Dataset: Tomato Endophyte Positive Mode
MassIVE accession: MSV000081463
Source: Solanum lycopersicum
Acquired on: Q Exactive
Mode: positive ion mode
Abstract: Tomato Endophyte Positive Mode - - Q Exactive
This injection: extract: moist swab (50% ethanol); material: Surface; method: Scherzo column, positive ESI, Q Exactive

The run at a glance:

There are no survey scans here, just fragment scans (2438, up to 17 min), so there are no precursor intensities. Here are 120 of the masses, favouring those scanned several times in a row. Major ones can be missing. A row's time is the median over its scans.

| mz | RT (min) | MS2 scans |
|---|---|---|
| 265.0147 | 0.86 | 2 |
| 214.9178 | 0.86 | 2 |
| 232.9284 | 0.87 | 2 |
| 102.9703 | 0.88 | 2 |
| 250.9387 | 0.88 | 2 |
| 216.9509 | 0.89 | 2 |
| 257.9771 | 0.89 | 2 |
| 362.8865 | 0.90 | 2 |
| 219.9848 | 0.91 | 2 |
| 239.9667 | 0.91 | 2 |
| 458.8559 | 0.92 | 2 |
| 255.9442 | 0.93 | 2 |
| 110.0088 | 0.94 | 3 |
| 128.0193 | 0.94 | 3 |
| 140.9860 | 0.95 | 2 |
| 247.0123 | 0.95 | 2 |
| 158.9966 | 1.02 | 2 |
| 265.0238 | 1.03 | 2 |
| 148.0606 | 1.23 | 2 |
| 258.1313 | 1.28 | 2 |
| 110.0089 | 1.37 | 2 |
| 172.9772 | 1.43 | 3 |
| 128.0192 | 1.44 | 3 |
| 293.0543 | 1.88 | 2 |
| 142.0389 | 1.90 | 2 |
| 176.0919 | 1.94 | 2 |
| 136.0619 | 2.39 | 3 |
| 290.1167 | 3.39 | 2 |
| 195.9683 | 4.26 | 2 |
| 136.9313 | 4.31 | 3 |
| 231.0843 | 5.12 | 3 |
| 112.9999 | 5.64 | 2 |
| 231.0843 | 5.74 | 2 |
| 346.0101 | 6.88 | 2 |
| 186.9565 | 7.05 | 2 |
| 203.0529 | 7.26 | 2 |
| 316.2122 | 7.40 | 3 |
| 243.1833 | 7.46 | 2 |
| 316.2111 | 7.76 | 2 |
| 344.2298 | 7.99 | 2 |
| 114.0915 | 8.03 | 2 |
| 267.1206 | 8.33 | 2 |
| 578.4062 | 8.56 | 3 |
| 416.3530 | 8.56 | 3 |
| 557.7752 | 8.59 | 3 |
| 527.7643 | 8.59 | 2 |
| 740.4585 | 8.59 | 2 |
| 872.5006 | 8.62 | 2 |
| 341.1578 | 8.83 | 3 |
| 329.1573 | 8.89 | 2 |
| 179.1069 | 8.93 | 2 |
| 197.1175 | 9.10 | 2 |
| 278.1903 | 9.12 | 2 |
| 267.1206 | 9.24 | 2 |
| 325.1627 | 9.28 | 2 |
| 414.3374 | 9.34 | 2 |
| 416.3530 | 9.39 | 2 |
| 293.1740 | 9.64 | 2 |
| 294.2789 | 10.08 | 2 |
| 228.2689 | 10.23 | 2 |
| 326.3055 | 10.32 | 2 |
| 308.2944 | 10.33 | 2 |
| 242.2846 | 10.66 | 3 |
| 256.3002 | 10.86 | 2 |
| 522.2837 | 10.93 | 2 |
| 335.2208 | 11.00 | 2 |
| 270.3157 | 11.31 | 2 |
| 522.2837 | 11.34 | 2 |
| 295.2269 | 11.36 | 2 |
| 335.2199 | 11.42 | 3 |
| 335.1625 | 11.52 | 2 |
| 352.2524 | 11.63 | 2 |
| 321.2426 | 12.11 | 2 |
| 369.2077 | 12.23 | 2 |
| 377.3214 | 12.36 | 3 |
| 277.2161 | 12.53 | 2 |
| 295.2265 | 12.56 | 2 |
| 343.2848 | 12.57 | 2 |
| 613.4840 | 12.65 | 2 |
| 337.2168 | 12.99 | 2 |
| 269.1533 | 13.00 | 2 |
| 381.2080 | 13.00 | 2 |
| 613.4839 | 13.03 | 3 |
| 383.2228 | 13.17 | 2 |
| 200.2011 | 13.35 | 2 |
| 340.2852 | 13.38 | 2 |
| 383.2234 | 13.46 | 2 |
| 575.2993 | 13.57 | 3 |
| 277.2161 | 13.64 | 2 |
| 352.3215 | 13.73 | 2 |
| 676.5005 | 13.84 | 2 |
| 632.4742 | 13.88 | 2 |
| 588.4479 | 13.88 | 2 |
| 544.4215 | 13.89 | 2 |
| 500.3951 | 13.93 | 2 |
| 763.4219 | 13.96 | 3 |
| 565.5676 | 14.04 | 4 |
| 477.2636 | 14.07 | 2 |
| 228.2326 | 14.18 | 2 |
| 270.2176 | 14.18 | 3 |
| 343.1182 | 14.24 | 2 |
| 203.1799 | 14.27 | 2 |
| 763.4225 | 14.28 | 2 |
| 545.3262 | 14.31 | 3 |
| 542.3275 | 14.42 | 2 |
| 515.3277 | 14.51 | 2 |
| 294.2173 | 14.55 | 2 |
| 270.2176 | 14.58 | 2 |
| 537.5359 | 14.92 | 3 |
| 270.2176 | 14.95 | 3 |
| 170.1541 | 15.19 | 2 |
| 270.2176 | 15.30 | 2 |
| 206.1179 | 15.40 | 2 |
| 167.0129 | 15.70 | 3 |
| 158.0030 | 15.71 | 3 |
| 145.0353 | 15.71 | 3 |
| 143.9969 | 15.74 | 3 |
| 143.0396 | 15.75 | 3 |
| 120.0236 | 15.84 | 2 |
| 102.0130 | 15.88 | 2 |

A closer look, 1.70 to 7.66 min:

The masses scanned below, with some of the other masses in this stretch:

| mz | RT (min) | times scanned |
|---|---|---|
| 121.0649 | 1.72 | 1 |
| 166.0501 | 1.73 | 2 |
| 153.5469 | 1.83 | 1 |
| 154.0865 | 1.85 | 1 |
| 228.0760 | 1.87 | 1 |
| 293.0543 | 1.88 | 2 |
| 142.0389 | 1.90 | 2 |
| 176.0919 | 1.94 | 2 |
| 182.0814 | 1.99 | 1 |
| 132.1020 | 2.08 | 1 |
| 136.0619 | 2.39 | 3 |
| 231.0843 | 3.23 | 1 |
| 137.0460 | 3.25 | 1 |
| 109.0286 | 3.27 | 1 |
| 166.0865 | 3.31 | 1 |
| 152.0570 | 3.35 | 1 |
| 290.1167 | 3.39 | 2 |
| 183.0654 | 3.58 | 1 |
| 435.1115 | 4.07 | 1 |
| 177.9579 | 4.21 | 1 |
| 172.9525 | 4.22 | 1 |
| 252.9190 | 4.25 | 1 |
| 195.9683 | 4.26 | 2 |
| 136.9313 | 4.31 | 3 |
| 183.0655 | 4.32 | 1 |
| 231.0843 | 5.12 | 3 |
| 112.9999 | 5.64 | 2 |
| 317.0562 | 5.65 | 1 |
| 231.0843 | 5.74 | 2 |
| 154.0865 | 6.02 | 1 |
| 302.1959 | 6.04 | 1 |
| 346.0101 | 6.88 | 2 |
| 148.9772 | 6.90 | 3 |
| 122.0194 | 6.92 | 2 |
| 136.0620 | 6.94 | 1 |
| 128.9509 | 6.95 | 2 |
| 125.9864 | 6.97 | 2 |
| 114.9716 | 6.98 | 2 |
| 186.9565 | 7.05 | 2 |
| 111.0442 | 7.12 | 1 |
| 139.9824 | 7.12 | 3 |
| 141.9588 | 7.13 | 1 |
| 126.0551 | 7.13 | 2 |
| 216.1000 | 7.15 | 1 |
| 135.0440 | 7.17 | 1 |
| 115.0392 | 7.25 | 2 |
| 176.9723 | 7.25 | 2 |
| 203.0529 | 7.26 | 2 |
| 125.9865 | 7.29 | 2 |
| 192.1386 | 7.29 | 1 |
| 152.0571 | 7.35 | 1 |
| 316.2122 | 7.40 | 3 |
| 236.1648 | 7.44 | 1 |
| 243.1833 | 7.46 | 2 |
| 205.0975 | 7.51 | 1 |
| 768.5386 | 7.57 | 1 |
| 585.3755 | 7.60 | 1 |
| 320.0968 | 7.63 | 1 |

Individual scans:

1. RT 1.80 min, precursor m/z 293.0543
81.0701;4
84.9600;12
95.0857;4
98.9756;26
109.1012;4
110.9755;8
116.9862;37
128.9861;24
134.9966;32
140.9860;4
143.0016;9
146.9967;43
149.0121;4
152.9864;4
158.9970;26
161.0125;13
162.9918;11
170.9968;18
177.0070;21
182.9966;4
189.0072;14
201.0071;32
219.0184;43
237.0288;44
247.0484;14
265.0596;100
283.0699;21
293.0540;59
Reads as calcium adduct ion (CaC9H17O8+). Estimated probability 0.96.

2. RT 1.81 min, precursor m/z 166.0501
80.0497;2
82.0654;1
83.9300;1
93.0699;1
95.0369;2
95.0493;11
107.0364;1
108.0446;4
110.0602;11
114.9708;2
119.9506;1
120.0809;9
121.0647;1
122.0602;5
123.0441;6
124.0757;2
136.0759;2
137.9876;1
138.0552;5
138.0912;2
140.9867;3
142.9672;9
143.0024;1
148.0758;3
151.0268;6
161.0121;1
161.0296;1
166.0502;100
C8H8NO3+; most likely C8H7NO3 as [M+H]+. No structure assigned. Estimated probability 0.86.
Peak assignments:
- 80.0497 C5H6N+ loss of C3H2O3
- 82.0654 C5H8N+ loss of C3O3
- 95.0369 C5H5NO+•
- 95.0493 C6H7O+ loss of C2HNO2
- 107.0364 C6H5NO+•
- 108.0446 C6H6NO+ loss of C2H2O2
- 110.0602 C6H8NO+ loss of C2O2
- 122.0602 C7H8NO+ loss of CO2
- 123.0441 C7H7O2+ loss of HNCO
- 138.0552 C7H8NO2+ loss of CO
- 151.0268 C7H5NO3+•
- 166.0502 precursor
Candidates for C8H7NO3 [M+H]+, with the chance of each:
- Coixol, COc1ccc2nc(O)oc2c1 0.45
- 5-methoxy-3H-1,3-benzoxazol-2-one, COc1ccc2oc(=O)[nH]c2c1 0.11
- none of these 0.44

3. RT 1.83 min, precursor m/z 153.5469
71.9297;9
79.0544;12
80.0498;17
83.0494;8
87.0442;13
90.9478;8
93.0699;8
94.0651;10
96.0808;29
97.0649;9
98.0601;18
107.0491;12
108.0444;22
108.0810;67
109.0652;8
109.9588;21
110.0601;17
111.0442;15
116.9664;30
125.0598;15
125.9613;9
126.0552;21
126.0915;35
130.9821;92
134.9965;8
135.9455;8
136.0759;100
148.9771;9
No annotation.

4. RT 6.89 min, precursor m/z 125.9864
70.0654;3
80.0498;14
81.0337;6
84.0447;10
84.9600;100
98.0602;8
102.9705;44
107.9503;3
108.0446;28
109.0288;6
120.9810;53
Reads as calcium adduct ion (CaC3H4NO2+). Estimated probability 0.65.

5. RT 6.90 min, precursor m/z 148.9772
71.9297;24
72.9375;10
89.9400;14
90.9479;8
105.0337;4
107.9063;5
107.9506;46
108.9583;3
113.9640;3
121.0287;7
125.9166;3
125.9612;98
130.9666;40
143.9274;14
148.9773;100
Reads as inorganic or metal-containing ion. Estimated probability 0.80.

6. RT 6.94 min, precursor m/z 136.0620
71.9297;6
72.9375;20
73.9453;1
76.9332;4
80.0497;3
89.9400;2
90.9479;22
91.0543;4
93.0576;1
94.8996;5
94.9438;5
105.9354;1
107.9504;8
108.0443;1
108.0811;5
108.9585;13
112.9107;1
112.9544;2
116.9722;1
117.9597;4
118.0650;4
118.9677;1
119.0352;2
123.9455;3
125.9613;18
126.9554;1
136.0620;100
Best ion formula, uncertain: C5H6N5+.

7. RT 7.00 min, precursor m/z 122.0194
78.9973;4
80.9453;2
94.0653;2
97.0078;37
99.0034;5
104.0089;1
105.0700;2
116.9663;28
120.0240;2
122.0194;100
No confident match or formula.

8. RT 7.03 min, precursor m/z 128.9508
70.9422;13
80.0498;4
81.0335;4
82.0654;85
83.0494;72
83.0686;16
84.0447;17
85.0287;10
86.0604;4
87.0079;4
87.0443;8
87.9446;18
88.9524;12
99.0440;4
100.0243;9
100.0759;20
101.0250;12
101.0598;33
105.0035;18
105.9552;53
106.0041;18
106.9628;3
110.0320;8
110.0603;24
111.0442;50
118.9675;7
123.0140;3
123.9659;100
Unknown.

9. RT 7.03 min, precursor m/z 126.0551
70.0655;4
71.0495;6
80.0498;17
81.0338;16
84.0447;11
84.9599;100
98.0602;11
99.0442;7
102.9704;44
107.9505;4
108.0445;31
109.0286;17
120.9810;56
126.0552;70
C6H8NO2+; most likely C6H7NO2 as [M+H]+. No structure assigned. Much of the strong signal is not assigned to this ion.

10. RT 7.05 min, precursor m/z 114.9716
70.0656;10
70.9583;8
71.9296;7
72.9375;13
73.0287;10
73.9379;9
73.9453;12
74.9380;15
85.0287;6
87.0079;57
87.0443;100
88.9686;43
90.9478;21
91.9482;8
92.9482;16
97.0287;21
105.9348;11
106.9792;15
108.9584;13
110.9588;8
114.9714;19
Reads as inorganic or metal-containing ion. Estimated probability 0.80.

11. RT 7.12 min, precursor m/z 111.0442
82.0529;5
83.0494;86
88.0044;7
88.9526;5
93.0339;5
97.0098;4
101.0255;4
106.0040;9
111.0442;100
C6H7O2+; most likely C6H6O2 as [M+H]+. No structure assigned. Estimated probability 0.82.
Peak assignments:
- 83.0494 C5H7O+ loss of CO
- 93.0339 C6H5O+ loss of H2O
- 111.0442 precursor
Candidates for C6H6O2 [M+H]+, with the chance of each:
- Hydroquinone, Oc1ccc(O)cc1 0.09
- Resorcinol, Oc1cccc(O)c1 0.06
- Catechol, Oc1ccccc1O 0.06
- 5-Methylfurfural, Cc1ccc(C=O)o1 0.04
- none of these 0.75

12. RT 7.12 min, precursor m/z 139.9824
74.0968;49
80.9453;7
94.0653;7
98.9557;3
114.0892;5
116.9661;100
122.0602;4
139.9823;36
Reads as inorganic or metal-containing ion. This scan alone may not settle the call. Estimated probability 0.78.

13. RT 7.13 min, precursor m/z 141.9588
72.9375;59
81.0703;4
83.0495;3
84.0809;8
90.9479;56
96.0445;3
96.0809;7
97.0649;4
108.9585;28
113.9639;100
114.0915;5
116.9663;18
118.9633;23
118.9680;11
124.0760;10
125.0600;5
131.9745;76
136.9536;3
Reads as inorganic or metal-containing ion. Estimated probability 0.80.

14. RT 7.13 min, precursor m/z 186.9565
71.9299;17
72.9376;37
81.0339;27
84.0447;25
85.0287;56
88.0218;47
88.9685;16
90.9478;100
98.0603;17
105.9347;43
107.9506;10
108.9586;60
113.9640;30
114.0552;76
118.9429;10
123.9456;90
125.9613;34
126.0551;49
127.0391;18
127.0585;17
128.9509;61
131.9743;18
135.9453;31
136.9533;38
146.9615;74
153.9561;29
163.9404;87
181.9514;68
Reads as inorganic or metal-containing ion. Estimated probability 0.80.

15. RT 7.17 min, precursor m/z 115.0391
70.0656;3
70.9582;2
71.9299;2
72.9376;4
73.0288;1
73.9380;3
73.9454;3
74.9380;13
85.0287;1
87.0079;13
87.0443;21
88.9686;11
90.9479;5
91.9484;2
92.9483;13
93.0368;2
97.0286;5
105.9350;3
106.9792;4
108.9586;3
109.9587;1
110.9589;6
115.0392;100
Precursor loses H2O to 97.0286, CO to 87.0443, C2H4 to 87.0079. Small ions: 97.0286 C5H5O2+, 87.0443 C4H7O2+, 87.0079 C3H3O3+, 85.0287 C4H5O2+, 73.0288 C3H5O2+.

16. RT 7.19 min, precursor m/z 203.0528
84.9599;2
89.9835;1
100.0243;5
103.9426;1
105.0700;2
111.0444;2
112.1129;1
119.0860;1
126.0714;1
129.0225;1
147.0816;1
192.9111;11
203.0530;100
Best ion formula, uncertain: C6H12NaO6+. This ion alone may not settle the call.

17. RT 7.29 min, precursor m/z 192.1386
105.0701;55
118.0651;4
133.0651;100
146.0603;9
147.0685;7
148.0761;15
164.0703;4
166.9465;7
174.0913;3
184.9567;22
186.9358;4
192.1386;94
Composition C12H18NO+; not identified further. Estimated probability 1.00.
Peak assignments:
- 105.0701 C8H9+ loss of C4H9NO
- 133.0651 C9H9O+ loss of C3H9N
- 148.0761 C9H10NO+ loss of C3H8
- 192.1386 precursor
Candidates for C12H18NO [M]+, with the chance of each:
- (4-acetylphenyl)methyl-trimethylazanium, CC(=O)c1ccc(C[N+](C)(C)C)cc1 0.45
- none of these 0.55

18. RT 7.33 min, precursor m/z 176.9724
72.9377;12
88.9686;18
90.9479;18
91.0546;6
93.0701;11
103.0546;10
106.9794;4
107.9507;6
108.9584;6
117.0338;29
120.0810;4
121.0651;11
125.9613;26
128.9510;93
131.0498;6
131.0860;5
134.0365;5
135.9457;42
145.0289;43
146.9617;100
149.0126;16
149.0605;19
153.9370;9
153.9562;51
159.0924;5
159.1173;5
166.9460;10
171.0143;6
Reads as iron adduct ion (FeC4H6N2ONa+). Estimated probability 0.93.

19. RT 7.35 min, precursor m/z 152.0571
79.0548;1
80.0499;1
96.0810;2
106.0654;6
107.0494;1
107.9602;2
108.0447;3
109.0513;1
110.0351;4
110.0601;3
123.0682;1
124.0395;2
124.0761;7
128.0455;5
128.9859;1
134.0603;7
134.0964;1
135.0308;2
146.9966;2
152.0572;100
Composition C5H6N5O+; not identified further.

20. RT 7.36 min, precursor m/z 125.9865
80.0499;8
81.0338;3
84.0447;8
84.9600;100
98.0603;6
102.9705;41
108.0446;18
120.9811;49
Reads as calcium adduct ion (CaC3H4NO2+). Estimated probability 0.65.

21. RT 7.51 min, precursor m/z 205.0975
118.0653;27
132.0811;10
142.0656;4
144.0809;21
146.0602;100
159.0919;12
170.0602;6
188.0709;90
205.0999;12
Level 2: Tryptophan | C11H12N2O2 | [M+H]+ | NC(Cc1c[nH]c2ccccc12)C(=O)O Ambiguous: O=C(O)CNCc1c[nH]c2ccccc12 fits too.
Peak assignments:
- 118.0653 C8H8N+ loss of C3H5NO2
- 132.0811 C9H10N+ loss of C2H3NO2
- 142.0656 C10H8N+ loss of CH5NO2
- 144.0809 C10H10N+ loss of CH3NO2
- 146.0602 C9H8NO+ loss of C2H5NO
- 159.0919 C10H11N2+ loss of CH2O2
- 170.0602 C11H8NO+ loss of H2O + NH3
- 188.0709 C11H10NO2+ loss of NH3
- 205.0999 precursor

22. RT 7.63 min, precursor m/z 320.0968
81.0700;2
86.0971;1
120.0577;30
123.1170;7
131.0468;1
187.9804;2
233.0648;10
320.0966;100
Tentative formulas, best first: C12H18NO9+, score 0.47. Small ions: 123.1170 C9H15+, 81.0700 C6H9+.

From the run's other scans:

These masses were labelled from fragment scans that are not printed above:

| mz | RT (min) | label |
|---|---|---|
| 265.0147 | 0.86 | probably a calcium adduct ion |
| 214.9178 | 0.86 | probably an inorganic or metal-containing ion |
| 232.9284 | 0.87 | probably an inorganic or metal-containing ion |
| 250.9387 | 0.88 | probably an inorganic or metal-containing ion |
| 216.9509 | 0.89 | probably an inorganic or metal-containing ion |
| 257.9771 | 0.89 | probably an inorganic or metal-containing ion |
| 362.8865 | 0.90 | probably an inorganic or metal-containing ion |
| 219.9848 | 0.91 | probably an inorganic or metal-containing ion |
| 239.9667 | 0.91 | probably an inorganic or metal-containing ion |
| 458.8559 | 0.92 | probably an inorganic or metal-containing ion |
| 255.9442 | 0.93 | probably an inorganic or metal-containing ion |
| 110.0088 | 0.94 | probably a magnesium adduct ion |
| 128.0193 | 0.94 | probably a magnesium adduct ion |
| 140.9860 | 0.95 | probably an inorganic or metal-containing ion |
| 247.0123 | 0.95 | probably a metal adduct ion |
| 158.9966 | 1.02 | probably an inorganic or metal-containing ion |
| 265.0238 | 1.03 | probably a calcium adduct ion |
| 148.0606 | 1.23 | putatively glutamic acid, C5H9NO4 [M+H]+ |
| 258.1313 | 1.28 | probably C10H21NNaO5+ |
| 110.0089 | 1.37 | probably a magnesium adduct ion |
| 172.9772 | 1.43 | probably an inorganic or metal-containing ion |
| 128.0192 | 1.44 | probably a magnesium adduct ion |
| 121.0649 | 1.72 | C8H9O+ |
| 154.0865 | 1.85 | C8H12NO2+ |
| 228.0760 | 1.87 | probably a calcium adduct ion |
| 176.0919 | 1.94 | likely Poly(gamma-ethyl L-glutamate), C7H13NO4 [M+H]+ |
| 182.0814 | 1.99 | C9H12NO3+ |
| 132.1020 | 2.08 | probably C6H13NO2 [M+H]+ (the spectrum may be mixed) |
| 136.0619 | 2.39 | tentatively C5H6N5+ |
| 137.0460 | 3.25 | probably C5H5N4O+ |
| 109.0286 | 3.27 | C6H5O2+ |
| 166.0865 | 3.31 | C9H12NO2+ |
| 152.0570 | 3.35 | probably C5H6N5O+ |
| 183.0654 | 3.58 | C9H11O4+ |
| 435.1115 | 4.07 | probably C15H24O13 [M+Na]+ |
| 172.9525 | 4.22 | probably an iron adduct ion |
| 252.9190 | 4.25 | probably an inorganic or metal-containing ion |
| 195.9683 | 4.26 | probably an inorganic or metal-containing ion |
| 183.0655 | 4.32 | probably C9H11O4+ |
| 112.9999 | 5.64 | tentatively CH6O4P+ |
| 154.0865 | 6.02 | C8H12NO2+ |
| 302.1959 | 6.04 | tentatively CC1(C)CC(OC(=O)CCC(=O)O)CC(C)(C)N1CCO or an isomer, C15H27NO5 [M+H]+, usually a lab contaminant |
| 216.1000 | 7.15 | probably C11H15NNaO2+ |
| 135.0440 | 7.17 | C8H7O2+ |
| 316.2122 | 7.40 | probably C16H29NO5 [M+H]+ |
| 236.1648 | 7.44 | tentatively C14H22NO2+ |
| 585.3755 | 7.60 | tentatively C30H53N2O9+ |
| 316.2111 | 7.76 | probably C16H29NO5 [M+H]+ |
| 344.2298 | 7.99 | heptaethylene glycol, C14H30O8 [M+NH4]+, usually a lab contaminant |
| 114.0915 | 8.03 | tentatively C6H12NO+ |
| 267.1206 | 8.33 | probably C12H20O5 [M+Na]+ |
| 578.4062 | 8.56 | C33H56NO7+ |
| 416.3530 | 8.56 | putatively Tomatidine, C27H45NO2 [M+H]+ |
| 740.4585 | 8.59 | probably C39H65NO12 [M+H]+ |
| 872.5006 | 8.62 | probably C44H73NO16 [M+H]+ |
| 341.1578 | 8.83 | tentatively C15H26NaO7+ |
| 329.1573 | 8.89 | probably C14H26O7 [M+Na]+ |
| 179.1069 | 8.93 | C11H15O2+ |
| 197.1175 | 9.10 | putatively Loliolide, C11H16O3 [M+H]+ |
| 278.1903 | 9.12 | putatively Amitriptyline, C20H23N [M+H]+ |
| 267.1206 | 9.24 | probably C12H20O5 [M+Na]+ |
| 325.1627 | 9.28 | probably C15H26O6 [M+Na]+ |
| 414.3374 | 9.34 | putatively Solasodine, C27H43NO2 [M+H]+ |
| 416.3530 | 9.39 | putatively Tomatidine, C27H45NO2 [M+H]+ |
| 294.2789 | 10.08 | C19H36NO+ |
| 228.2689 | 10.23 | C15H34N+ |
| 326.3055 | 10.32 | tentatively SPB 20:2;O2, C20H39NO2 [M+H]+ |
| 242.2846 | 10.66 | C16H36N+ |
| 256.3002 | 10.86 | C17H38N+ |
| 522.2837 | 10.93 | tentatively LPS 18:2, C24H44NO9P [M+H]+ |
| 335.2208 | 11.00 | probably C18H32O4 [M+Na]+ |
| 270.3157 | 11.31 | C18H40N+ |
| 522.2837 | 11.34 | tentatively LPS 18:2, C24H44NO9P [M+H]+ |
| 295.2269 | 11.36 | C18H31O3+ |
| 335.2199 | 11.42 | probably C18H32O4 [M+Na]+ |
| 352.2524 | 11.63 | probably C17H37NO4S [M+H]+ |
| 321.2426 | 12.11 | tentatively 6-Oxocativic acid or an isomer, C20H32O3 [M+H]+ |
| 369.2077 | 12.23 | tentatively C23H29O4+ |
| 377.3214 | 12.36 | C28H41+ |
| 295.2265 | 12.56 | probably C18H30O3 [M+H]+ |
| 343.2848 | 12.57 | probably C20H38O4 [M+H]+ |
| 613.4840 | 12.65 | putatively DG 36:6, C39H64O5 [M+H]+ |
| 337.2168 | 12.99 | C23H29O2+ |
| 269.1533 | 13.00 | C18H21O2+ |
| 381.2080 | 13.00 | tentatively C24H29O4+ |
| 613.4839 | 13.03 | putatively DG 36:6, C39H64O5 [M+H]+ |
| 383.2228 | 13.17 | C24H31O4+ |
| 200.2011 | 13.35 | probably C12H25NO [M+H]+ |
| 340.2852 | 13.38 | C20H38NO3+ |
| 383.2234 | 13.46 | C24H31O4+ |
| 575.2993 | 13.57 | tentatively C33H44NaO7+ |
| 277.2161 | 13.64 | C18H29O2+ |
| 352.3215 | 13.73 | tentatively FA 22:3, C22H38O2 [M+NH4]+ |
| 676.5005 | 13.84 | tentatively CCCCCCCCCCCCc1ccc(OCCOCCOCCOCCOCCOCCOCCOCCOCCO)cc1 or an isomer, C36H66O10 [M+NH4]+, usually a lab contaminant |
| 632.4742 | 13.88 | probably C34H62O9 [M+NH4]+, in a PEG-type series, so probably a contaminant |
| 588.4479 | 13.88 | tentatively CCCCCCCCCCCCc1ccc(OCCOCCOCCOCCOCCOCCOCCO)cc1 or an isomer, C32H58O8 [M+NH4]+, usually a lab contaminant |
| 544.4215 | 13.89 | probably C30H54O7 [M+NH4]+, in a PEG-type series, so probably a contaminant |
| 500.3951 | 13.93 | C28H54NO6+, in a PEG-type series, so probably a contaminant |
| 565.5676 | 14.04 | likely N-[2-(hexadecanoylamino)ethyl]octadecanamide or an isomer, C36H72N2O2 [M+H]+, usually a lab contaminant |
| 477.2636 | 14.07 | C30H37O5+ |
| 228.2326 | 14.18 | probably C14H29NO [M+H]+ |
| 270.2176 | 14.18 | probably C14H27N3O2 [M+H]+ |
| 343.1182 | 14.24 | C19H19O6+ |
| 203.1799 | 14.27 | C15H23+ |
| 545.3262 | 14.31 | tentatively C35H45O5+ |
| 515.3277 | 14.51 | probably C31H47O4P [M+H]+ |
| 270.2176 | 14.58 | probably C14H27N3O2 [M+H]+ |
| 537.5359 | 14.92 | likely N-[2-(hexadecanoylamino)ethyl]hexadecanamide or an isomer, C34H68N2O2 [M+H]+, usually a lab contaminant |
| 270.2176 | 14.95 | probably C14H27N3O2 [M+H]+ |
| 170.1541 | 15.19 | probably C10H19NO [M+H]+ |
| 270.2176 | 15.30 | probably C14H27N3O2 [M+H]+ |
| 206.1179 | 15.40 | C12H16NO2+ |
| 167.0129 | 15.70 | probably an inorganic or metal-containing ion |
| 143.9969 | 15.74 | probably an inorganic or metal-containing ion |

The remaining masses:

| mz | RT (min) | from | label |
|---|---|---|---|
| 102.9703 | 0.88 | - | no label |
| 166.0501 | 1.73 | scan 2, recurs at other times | probably C8H7NO3 [M+H]+ (perhaps background, or a peak's tail) |
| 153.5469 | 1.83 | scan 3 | no label |
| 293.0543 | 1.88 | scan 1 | probably a calcium adduct ion |
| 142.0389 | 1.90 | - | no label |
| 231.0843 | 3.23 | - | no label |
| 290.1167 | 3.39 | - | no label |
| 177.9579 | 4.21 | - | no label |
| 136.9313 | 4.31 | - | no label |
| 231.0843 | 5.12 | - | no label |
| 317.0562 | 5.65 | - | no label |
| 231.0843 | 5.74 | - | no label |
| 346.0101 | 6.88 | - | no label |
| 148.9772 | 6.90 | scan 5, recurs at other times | probably an inorganic or metal-containing ion (perhaps background, or a peak's tail) |
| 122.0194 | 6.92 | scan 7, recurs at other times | no label (perhaps background, or a peak's tail) |
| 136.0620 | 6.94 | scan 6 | tentatively C5H6N5+ |
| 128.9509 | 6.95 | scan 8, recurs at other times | no label (perhaps background, or a peak's tail) |
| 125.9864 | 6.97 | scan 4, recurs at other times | probably a calcium adduct ion (perhaps background, or a peak's tail) |
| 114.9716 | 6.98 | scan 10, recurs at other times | probably an inorganic or metal-containing ion (perhaps background, or a peak's tail) |
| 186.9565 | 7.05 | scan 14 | probably an inorganic or metal-containing ion |
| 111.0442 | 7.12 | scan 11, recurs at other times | probably C6H6O2 [M+H]+ (perhaps background, or a peak's tail) |
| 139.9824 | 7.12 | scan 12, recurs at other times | probably an inorganic or metal-containing ion (perhaps background, or a peak's tail) |
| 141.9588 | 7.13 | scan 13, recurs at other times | probably an inorganic or metal-containing ion (perhaps background, or a peak's tail) |
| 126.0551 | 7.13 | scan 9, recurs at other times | probably C6H7NO2 [M+H]+ (the spectrum may be mixed) (perhaps background, or a peak's tail) |
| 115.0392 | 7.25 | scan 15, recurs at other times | no label (perhaps background, or a peak's tail) |
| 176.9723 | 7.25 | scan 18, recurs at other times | probably an iron adduct ion (perhaps background, or a peak's tail) |
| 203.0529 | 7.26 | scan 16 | tentatively C6H12NaO6+ |
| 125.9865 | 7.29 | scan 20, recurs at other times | probably a calcium adduct ion (perhaps background, or a peak's tail) |
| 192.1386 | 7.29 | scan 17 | C12H18NO+ |
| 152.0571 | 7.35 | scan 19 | probably C5H6N5O+ |
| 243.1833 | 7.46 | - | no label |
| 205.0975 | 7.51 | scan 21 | putatively Tryptophan or an isomer, C11H12N2O2 [M+H]+ |
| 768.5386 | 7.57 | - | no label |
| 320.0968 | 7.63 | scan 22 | no label |
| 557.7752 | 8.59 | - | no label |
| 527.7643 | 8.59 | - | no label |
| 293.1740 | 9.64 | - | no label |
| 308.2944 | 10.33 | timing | probably [M+H-H2O]+ of the molecule that gives 326.3055 (tentatively SPB 20:2;O2) |
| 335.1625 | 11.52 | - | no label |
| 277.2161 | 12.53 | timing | probably [M+H-H2O]+ of the molecule that gives 295.2265 (C18H30O3) |
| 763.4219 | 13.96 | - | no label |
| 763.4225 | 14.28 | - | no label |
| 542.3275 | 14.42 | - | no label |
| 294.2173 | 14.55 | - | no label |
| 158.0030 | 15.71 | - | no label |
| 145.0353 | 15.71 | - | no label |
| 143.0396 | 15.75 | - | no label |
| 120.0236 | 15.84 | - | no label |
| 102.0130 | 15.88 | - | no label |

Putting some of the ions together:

- At 10.32 min, 2 masses probably come from one molecule, tentatively SPB 20:2;O2 (C20H39NO2): 326.3055 [M+H]+ and 308.2944 [M+H-H2O]+.
- At 12.56 min, 2 masses probably come from one molecule, C18H30O3: 295.2265 [M+H]+ and 277.2161 [M+H-H2O]+.